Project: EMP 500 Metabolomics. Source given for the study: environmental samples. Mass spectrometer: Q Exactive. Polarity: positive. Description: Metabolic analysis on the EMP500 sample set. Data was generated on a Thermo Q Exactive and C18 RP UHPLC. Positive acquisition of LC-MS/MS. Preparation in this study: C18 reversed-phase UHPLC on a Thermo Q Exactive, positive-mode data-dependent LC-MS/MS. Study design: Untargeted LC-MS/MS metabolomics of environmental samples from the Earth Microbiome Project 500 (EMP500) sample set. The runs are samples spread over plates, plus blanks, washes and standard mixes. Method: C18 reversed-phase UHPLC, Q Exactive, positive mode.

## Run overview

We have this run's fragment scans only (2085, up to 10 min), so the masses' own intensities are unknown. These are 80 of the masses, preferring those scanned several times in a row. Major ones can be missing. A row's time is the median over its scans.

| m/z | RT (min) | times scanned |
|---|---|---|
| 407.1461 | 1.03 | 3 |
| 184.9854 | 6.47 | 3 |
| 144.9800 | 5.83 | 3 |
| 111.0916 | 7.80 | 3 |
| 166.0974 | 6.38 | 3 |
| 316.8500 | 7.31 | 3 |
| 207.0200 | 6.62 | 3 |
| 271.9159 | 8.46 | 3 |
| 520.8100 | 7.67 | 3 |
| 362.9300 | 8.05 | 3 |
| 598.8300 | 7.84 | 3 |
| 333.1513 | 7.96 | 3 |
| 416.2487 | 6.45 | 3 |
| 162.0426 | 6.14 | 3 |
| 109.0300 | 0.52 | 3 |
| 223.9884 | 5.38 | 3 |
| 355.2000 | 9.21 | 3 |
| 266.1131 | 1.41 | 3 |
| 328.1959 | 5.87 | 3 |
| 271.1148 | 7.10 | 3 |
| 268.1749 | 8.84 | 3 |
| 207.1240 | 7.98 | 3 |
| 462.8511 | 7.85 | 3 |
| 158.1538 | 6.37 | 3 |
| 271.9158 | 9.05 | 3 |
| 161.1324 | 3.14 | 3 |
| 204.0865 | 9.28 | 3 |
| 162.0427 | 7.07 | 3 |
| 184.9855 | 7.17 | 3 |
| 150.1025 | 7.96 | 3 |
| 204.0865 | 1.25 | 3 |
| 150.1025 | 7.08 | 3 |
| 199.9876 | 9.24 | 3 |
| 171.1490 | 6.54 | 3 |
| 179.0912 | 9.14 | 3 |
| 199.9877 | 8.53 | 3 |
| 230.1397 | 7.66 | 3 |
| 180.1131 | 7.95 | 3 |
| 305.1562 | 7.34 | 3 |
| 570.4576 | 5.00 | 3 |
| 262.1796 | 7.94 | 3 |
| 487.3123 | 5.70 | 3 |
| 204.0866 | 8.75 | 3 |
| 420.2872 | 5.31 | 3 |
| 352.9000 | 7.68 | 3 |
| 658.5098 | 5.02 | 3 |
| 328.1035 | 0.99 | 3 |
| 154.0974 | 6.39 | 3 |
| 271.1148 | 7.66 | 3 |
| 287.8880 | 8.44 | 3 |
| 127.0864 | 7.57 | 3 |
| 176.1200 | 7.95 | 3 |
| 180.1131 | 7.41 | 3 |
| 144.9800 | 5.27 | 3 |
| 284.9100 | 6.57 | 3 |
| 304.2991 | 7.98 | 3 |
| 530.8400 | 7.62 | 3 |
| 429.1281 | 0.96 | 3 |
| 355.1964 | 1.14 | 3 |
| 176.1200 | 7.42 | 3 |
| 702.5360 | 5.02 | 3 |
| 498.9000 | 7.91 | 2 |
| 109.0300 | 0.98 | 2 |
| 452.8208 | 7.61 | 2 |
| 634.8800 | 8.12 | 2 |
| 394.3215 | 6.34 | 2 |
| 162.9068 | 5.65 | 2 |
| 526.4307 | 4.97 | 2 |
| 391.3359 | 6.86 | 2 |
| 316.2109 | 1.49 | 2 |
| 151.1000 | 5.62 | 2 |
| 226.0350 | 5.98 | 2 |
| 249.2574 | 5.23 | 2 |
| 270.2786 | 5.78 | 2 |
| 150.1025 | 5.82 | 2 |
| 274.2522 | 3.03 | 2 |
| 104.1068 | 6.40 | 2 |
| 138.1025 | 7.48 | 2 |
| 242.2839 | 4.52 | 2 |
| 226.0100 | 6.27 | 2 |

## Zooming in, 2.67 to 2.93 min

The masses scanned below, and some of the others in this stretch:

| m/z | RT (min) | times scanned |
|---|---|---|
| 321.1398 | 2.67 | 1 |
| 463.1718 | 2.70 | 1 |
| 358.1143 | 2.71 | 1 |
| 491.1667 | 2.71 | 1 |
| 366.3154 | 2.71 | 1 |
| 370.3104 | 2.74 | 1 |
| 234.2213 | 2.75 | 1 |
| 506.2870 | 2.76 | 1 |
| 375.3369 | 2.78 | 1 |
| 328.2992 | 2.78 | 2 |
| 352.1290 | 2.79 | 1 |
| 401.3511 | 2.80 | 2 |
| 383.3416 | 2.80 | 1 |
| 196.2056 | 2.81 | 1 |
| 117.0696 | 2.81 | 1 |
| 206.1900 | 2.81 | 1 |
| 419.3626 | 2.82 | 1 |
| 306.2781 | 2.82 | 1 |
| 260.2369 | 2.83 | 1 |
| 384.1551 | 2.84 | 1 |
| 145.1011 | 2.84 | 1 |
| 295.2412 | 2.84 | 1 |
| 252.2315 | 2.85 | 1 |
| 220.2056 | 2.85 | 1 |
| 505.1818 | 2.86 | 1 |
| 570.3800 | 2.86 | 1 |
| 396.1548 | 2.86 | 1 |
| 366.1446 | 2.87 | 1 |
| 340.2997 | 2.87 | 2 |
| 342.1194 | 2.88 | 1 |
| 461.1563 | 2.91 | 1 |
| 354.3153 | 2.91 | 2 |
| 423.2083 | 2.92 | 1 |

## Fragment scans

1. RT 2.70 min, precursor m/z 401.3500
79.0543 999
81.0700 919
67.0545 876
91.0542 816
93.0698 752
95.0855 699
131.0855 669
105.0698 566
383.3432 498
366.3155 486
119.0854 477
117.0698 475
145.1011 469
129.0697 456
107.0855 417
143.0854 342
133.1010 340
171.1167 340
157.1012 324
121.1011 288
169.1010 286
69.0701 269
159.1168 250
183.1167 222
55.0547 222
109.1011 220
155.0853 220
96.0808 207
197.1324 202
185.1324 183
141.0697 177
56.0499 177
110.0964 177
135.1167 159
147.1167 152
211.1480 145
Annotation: Ion C26H45N2O+, likely [M+H]+ of C26H44N2O; structure open.
Peak formulas, by exact mass:
383.3432 = C26H43N2+ (loss of H2O)
366.3155 = C26H40N+ (loss of H2O + NH3)
211.1480 = C16H19+
197.1324 = C15H17+
185.1324 = C14H17+
183.1167 = C14H15+
171.1167 = C13H15+
169.1010 = C13H13+
159.1168 = C12H15+
157.1012 = C12H13+
155.0853 = C12H11+
147.1167 = C11H15+
145.1011 = C11H13+
143.0854 = C11H11+
141.0697 = C11H9+
135.1167 = C10H15+
133.1010 = C10H13+
131.0855 = C10H11+
129.0697 = C10H9+
121.1011 = C9H13+
119.0854 = C9H11+
117.0698 = C9H9+
110.0964 = C7H12N+
109.1011 = C8H13+
107.0855 = C8H11+
105.0698 = C8H9+
96.0808 = C6H10N+
95.0855 = C7H11+
93.0698 = C7H9+
91.0542 = C7H7+
81.0700 = C6H9+
79.0543 = C6H7+
69.0701 = C5H9+
67.0545 = C5H7+
56.0499 = C3H6N+
55.0547 = C4H7+

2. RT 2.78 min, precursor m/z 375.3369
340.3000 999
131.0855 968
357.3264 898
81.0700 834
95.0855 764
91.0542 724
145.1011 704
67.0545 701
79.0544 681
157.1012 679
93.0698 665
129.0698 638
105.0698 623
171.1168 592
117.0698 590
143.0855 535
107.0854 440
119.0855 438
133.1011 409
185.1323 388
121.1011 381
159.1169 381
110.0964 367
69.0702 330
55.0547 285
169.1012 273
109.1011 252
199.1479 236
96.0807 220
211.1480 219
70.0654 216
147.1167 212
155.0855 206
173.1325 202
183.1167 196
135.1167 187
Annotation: Ion C24H43N2O+, likely [M+H]+ of C24H42N2O; structure open.
Peak formulas, by exact mass:
357.3264 = C24H41N2+ (loss of H2O)
340.3000 = C24H38N+ (loss of H2O + NH3)
199.1479 = C15H19+
185.1323 = C14H17+
183.1167 = C14H15+
173.1325 = C13H17+
171.1168 = C13H15+
169.1012 = C13H13+
159.1169 = C12H15+
157.1012 = C12H13+
155.0855 = C12H11+
147.1167 = C11H15+
145.1011 = C11H13+
143.0855 = C11H11+
135.1167 = C10H15+
133.1011 = C10H13+
131.0855 = C10H11+
129.0698 = C10H9+
121.1011 = C9H13+
119.0855 = C9H11+
117.0698 = C9H9+
110.0964 = C7H12N+
109.1011 = C8H13+
107.0854 = C8H11+
105.0698 = C8H9+
96.0807 = C6H10N+
95.0855 = C7H11+
93.0698 = C7H9+
91.0542 = C7H7+
81.0700 = C6H9+
79.0544 = C6H7+
70.0654 = C4H8N+
69.0702 = C5H9+
67.0545 = C5H7+
55.0547 = C4H7+

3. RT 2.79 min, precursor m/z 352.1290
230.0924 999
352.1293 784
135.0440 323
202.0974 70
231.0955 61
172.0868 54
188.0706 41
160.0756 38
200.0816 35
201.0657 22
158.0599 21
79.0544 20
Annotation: Ion formula probably C19H18N3O4+.
Structure candidates for C19H17N3O4 [M+H]+, most likely first:
Cc1ccccc1-n1c(=O)cc(NCc2ccc3c(c2)OCO3)[nH]c1=O: 0.12
other: 0.88
Peak formulas, by exact mass:
352.1293 = C19H18N3O4+ precursor
230.0924 = C12H12N3O2+
202.0974 = C11H12N3O+
188.0706 = C11H10NO2+
172.0868 = C10H10N3+
135.0440 = C8H7O2+

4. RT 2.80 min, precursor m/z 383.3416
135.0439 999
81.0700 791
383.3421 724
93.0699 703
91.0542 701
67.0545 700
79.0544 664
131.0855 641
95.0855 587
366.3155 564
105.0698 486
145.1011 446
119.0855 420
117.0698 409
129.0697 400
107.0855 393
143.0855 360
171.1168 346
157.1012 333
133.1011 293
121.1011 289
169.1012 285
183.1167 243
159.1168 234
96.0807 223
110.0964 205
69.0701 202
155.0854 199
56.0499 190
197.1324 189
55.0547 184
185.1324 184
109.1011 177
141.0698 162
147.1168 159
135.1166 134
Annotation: Elutes with scan 1, and the two masses fit one molecule, C26H44N2O, as [M+H]+ there and [M+H-H2O]+ here. That would make the ion C26H43N2+.
Peak formulas, by exact mass:
383.3421 = C26H43N2+ precursor
366.3155 = C26H40N+ (loss of NH3)
197.1324 = C15H17+
185.1324 = C14H17+
183.1167 = C14H15+
171.1168 = C13H15+
169.1012 = C13H13+
159.1168 = C12H15+
157.1012 = C12H13+
155.0854 = C12H11+
147.1168 = C11H15+
145.1011 = C11H13+
143.0855 = C11H11+
141.0698 = C11H9+
135.1166 = C10H15+
133.1011 = C10H13+
131.0855 = C10H11+
129.0697 = C10H9+
121.1011 = C9H13+
119.0855 = C9H11+
117.0698 = C9H9+
110.0964 = C7H12N+
109.1011 = C8H13+
107.0855 = C8H11+
105.0698 = C8H9+
96.0807 = C6H10N+
95.0855 = C7H11+
93.0699 = C7H9+
91.0542 = C7H7+
81.0700 = C6H9+
79.0544 = C6H7+
69.0701 = C5H9+
67.0545 = C5H7+
56.0499 = C3H6N+
55.0547 = C4H7+

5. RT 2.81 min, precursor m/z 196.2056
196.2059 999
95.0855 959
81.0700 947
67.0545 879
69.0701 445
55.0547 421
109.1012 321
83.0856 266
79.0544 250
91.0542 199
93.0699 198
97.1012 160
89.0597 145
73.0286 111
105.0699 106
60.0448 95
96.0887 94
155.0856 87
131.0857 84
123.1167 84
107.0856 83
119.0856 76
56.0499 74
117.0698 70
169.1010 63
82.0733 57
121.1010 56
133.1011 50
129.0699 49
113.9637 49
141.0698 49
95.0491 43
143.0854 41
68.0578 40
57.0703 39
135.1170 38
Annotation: The ion is C13H26N+.
Peak formulas, by exact mass:
196.2059 = C13H26N+ precursor
123.1167 = C9H15+ (loss of C4H11N)
109.1012 = C8H13+ (loss of C5H13N)
107.0856 = C8H11+
97.1012 = C7H13+ (loss of C6H13N)
95.0855 = C7H11+
93.0699 = C7H9+
83.0856 = C6H11+
81.0700 = C6H9+
79.0544 = C6H7+
69.0701 = C5H9+
67.0545 = C5H7+
57.0703 = C4H9+
56.0499 = C3H6N+
55.0547 = C4H7+

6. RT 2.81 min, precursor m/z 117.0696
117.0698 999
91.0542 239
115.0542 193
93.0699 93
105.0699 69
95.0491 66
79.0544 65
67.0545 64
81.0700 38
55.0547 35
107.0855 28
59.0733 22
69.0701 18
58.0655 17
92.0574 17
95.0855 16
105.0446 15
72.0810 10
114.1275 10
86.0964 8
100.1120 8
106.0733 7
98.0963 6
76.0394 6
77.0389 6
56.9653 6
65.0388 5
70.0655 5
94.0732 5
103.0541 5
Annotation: The ion is C9H9+.

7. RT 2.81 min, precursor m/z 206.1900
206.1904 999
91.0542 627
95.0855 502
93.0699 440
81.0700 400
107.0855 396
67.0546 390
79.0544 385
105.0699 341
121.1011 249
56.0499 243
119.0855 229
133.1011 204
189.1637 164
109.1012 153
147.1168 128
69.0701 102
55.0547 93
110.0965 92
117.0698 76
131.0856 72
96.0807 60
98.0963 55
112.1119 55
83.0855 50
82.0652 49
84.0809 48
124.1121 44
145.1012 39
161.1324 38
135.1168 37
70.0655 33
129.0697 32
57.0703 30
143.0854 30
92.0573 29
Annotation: The ion is C14H24N+.
Peak formulas, by exact mass:
206.1904 = C14H24N+ precursor
189.1637 = C14H21+ (loss of NH3)
161.1324 = C12H17+ (loss of C2H7N)
147.1168 = C11H15+ (loss of C3H9N)
135.1168 = C10H15+ (loss of C4H9N)
133.1011 = C10H13+ (loss of C4H11N)
124.1121 = C8H14N+ (loss of C6H10)
121.1011 = C9H13+ (loss of C5H11N)
119.0855 = C9H11+ (loss of C5H13N)
112.1119 = C7H14N+ (loss of C7H10)
110.0965 = C7H12N+ (loss of C7H12)
109.1012 = C8H13+ (loss of C6H11N)
107.0855 = C8H11+ (loss of C6H13N)
105.0699 = C8H9+
98.0963 = C6H12N+
96.0807 = C6H10N+
95.0855 = C7H11+
93.0699 = C7H9+
91.0542 = C7H7+
84.0809 = C5H10N+
83.0855 = C6H11+
82.0652 = C5H8N+
81.0700 = C6H9+
79.0544 = C6H7+
70.0655 = C4H8N+
69.0701 = C5H9+
67.0546 = C5H7+
57.0703 = C4H9+
56.0499 = C3H6N+
55.0547 = C4H7+

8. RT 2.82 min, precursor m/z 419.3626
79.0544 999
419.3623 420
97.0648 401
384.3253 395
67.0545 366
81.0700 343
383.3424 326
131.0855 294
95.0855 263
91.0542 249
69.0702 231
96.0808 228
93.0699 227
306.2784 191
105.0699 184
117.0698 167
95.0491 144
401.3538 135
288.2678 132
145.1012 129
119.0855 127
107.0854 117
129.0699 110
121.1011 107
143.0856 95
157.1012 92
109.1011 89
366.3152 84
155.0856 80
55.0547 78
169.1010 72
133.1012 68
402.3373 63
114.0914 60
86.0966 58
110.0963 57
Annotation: Ion formula probably C26H47N2O2+. This ion alone may not settle the call.
Peak formulas, by exact mass:
419.3623 = C26H47N2O2+ precursor
402.3373 = C26H44NO2+ (loss of NH3)
401.3538 = C26H45N2O+ (loss of H2O)
384.3253 = C26H42NO+ (loss of H2O + NH3)
383.3424 = C26H43N2+ (loss of 2 H2O)
366.3152 = C26H40N+ (loss of 2 H2O + NH3)
306.2784 = C20H36NO+
288.2678 = C20H34N+
169.1010 = C13H13+
157.1012 = C12H13+
155.0856 = C12H11+
145.1012 = C11H13+
143.0856 = C11H11+
133.1012 = C10H13+
131.0855 = C10H11+
129.0699 = C10H9+
121.1011 = C9H13+
119.0855 = C9H11+
117.0698 = C9H9+
114.0914 = C6H12NO+
110.0963 = C7H12N+
109.1011 = C8H13+
107.0854 = C8H11+
105.0699 = C8H9+
97.0648 = C6H9O+
96.0808 = C6H10N+
95.0855 = C7H11+
95.0491 = C6H7O+
93.0699 = C7H9+
91.0542 = C7H7+
86.0966 = C5H12N+
81.0700 = C6H9+
79.0544 = C6H7+
69.0702 = C5H9+
67.0545 = C5H7+
55.0547 = C4H7+

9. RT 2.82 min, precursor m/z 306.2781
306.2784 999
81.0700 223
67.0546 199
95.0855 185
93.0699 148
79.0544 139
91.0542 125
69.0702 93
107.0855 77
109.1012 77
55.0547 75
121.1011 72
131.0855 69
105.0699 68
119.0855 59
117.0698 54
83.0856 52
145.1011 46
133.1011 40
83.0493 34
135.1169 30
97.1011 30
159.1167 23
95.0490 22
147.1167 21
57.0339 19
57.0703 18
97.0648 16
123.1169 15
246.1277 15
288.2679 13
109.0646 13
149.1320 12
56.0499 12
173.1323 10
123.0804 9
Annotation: Ion formula probably C20H36NO+.
Peak formulas, by exact mass:
306.2784 = C20H36NO+ precursor
288.2679 = C20H34N+ (loss of H2O)
159.1167 = C12H15+
149.1320 = C11H17+
147.1167 = C11H15+
145.1011 = C11H13+
135.1169 = C10H15+
133.1011 = C10H13+
131.0855 = C10H11+
123.1169 = C9H15+
123.0804 = C8H11O+
121.1011 = C9H13+
119.0855 = C9H11+
117.0698 = C9H9+
109.1012 = C8H13+
109.0646 = C7H9O+
107.0855 = C8H11+
105.0699 = C8H9+
97.1011 = C7H13+
97.0648 = C6H9O+
95.0855 = C7H11+
95.0490 = C6H7O+
93.0699 = C7H9+
91.0542 = C7H7+
83.0856 = C6H11+
83.0493 = C5H7O+
81.0700 = C6H9+
79.0544 = C6H7+
69.0702 = C5H9+
67.0546 = C5H7+
57.0703 = C4H9+
57.0339 = C3H5O+
56.0499 = C3H6N+
55.0547 = C4H7+

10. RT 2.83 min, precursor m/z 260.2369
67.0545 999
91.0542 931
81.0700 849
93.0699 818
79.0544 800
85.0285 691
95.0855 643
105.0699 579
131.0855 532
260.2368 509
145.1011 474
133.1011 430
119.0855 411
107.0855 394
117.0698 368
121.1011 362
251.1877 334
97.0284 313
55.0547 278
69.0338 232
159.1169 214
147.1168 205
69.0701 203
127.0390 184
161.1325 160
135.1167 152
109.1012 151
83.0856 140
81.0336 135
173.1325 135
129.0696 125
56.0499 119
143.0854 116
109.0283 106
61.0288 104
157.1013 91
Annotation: The ion is C18H30N+.
Peak formulas, by exact mass:
260.2368 = C18H30N+ precursor
173.1325 = C13H17+ (loss of C5H13N)
161.1325 = C12H17+ (loss of C6H13N)
159.1169 = C12H15+
147.1168 = C11H15+
145.1011 = C11H13+
143.0854 = C11H11+
135.1167 = C10H15+
133.1011 = C10H13+
131.0855 = C10H11+
129.0696 = C10H9+
121.1011 = C9H13+
119.0855 = C9H11+
117.0698 = C9H9+
109.1012 = C8H13+
107.0855 = C8H11+
105.0699 = C8H9+
95.0855 = C7H11+
93.0699 = C7H9+
91.0542 = C7H7+
83.0856 = C6H11+
81.0700 = C6H9+
79.0544 = C6H7+
69.0701 = C5H9+
67.0545 = C5H7+
56.0499 = C3H6N+
55.0547 = C4H7+

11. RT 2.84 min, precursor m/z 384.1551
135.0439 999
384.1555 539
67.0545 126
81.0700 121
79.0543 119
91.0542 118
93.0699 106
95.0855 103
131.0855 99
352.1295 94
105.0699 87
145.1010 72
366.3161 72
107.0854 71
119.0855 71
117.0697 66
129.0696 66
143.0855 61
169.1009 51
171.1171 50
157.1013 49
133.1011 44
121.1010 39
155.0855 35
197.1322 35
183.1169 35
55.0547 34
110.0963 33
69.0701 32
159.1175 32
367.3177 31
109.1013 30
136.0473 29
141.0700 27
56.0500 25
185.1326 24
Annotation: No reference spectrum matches. Candidate ion formulas, none certain: C20H22N3O5+ 0.58. If right, neutral C20H21N3O5, [M+H]+. If C20H22N3O5+: assigned ions: 352.1295 C19H18N3O4+, 171.1171 C13H15+, 169.1009 C13H13+, 157.1013 C12H13+, 145.1010 C11H13+, 143.0855 C11H11+, 135.0439 C8H7O2+, 133.1011 C10H13+, 131.0855 C10H11+, 129.0696 C10H9+, 119.0855 C9H11+, 117.0697 C9H9+, 107.0854 C8H11+, 105.0699 C8H9+, 95.0855 C7H11+, 93.0699 C7H9+, 91.0542 C7H7+, 81.0700 C6H9+, 79.0543 C6H7+, 67.0545 C5H7+.

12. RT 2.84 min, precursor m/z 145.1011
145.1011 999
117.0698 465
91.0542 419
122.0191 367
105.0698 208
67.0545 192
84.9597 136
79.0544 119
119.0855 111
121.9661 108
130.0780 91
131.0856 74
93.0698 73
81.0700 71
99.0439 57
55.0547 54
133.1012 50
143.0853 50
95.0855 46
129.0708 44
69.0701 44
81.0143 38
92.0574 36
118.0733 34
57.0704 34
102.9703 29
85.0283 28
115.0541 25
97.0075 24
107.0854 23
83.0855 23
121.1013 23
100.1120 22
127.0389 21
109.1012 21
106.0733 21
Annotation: The ion is C11H13+.
Peak formulas, by exact mass:
145.1011 = C11H13+ precursor
131.0856 = C10H11+ (loss of CH2)
130.0780 = C10H10+•
129.0708 = C10H9+ (loss of CH4)
119.0855 = C9H11+ (loss of C2H2)
117.0698 = C9H9+ (loss of C2H4)
115.0541 = C9H7+ (loss of C2H6)
107.0854 = C8H11+ (loss of C3H2)
105.0698 = C8H9+ (loss of C3H4)
95.0855 = C7H11+ (loss of C4H2)
93.0698 = C7H9+ (loss of C4H4)
91.0542 = C7H7+ (loss of C4H6)
81.0700 = C6H9+ (loss of C5H4)
79.0544 = C6H7+ (loss of C5H6)
69.0701 = C5H9+ (loss of C6H4)
67.0545 = C5H7+ (loss of C6H6)
57.0704 = C4H9+ (loss of C7H4)
55.0547 = C4H7+ (loss of C7H6)

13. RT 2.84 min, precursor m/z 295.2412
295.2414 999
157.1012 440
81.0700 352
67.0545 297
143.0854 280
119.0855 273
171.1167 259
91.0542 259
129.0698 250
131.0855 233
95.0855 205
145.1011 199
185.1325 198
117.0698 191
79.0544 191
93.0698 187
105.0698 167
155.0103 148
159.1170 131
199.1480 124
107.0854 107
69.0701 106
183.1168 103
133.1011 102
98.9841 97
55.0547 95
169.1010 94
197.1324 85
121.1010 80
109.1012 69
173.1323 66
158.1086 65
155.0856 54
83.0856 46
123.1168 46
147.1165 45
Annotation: Ion formula probably C22H31+.
Peak formulas, by exact mass:
295.2414 = C22H31+ precursor
199.1480 = C15H19+ (loss of C7H12)
197.1324 = C15H17+ (loss of C7H14)
185.1325 = C14H17+
183.1168 = C14H15+
173.1323 = C13H17+
171.1167 = C13H15+
169.1010 = C13H13+
159.1170 = C12H15+
158.1086 = C12H14+•
157.1012 = C12H13+
155.0856 = C12H11+
147.1165 = C11H15+
145.1011 = C11H13+
143.0854 = C11H11+
133.1011 = C10H13+
131.0855 = C10H11+
129.0698 = C10H9+
123.1168 = C9H15+
121.1010 = C9H13+
119.0855 = C9H11+
117.0698 = C9H9+
109.1012 = C8H13+
107.0854 = C8H11+
105.0698 = C8H9+
95.0855 = C7H11+
93.0698 = C7H9+
91.0542 = C7H7+
83.0856 = C6H11+
81.0700 = C6H9+
79.0544 = C6H7+
69.0701 = C5H9+
67.0545 = C5H7+
55.0547 = C4H7+

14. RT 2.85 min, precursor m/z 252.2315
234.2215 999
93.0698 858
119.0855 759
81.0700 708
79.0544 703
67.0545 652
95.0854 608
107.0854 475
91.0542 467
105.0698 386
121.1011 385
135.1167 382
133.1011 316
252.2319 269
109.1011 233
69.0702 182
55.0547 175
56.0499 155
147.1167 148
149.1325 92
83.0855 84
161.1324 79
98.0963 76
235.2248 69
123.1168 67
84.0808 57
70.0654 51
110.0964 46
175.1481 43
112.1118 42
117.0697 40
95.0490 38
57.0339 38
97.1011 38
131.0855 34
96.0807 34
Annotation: Ion C16H30NO+, likely [M+H]+ of C16H29NO; structure open.
Peak formulas, by exact mass:
252.2319 = C16H30NO+ precursor
234.2215 = C16H28N+ (loss of H2O)
175.1481 = C13H19+
149.1325 = C11H17+
135.1167 = C10H15+
133.1011 = C10H13+
123.1168 = C9H15+
121.1011 = C9H13+
119.0855 = C9H11+
112.1118 = C7H14N+
110.0964 = C7H12N+
109.1011 = C8H13+
107.0854 = C8H11+
105.0698 = C8H9+
98.0963 = C6H12N+
95.0854 = C7H11+
93.0698 = C7H9+
91.0542 = C7H7+
84.0808 = C5H10N+
83.0855 = C6H11+
81.0700 = C6H9+
79.0544 = C6H7+
70.0654 = C4H8N+
69.0702 = C5H9+
67.0545 = C5H7+
56.0499 = C3H6N+
55.0547 = C4H7+

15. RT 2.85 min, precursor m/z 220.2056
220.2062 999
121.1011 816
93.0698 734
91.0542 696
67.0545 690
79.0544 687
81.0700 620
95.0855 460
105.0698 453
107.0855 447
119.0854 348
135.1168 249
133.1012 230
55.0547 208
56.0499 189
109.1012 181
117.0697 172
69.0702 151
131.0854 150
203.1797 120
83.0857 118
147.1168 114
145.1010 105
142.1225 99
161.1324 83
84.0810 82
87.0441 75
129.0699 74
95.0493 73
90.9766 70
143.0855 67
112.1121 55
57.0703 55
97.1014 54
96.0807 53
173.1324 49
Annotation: The ion is C15H26N+.
Peak formulas, by exact mass:
220.2062 = C15H26N+ precursor
203.1797 = C15H23+ (loss of NH3)
161.1324 = C12H17+ (loss of C3H9N)
147.1168 = C11H15+ (loss of C4H11N)
135.1168 = C10H15+ (loss of C5H11N)
133.1012 = C10H13+ (loss of C5H13N)
121.1011 = C9H13+ (loss of C6H13N)
119.0854 = C9H11+
117.0697 = C9H9+
112.1121 = C7H14N+
109.1012 = C8H13+
107.0855 = C8H11+
105.0698 = C8H9+
97.1014 = C7H13+
96.0807 = C6H10N+
95.0855 = C7H11+
93.0698 = C7H9+
91.0542 = C7H7+
84.0810 = C5H10N+
83.0857 = C6H11+
81.0700 = C6H9+
79.0544 = C6H7+
69.0702 = C5H9+
67.0545 = C5H7+
57.0703 = C4H9+
56.0499 = C3H6N+
55.0547 = C4H7+

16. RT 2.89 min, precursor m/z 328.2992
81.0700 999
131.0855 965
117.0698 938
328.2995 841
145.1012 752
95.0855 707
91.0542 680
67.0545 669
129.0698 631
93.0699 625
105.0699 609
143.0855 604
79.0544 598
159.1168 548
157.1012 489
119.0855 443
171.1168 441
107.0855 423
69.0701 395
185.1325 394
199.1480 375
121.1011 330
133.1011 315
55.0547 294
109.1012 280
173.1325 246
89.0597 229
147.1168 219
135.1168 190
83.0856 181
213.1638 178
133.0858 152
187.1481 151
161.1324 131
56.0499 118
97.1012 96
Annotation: Ion formula probably C23H38N+.
Structure candidates for C23H37N [M+H]+, most likely first:
CCC=CCC=CCC=CCC=CCC=CCC=CCCCCN (in silico): 0.18
other: 0.82
Peak formulas, by exact mass:
328.2995 = C23H38N+ precursor
213.1638 = C16H21+
199.1480 = C15H19+
187.1481 = C14H19+
185.1325 = C14H17+
173.1325 = C13H17+
171.1168 = C13H15+
161.1324 = C12H17+
159.1168 = C12H15+
157.1012 = C12H13+
147.1168 = C11H15+
145.1012 = C11H13+
143.0855 = C11H11+
135.1168 = C10H15+
133.1011 = C10H13+
131.0855 = C10H11+
129.0698 = C10H9+
121.1011 = C9H13+
119.0855 = C9H11+
117.0698 = C9H9+
109.1012 = C8H13+
107.0855 = C8H11+
105.0699 = C8H9+
97.1012 = C7H13+
95.0855 = C7H11+
93.0699 = C7H9+
91.0542 = C7H7+
83.0856 = C6H11+
81.0700 = C6H9+
79.0544 = C6H7+
69.0701 = C5H9+
67.0545 = C5H7+
56.0499 = C3H6N+
55.0547 = C4H7+

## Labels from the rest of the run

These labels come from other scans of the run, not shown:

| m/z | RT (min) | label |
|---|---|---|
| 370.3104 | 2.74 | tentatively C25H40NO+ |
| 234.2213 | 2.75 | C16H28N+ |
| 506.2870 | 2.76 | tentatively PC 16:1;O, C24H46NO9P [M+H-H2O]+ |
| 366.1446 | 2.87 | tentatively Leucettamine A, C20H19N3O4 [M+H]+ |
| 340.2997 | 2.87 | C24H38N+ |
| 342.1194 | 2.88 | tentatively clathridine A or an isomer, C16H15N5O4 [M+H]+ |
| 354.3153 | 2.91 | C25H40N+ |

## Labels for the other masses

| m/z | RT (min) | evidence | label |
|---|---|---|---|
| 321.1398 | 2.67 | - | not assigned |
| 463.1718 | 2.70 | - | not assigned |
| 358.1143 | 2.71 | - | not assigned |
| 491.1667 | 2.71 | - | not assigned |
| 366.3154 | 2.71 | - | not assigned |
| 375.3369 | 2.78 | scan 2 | probably C24H42N2O [M+H]+ |
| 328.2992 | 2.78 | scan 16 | tentatively C23H38N+ |
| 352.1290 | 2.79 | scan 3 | tentatively C19H18N3O4+ |
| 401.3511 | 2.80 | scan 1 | probably C26H44N2O [M+H]+ |
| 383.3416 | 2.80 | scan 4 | tentatively C26H43N2+ |
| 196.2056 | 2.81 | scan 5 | C13H26N+ |
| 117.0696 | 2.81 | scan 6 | probably C9H9+ |
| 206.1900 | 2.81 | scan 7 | C14H24N+ |
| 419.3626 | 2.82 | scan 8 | tentatively C26H47N2O2+ |
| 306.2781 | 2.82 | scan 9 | tentatively C20H36NO+ |
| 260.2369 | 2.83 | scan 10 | C18H30N+ |
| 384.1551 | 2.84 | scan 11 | not assigned |
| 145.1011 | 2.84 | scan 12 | C11H13+ |
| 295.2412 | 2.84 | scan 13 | tentatively C22H31+ |
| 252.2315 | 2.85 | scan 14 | probably C16H29NO [M+H]+ |
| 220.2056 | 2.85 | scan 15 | C15H26N+ |
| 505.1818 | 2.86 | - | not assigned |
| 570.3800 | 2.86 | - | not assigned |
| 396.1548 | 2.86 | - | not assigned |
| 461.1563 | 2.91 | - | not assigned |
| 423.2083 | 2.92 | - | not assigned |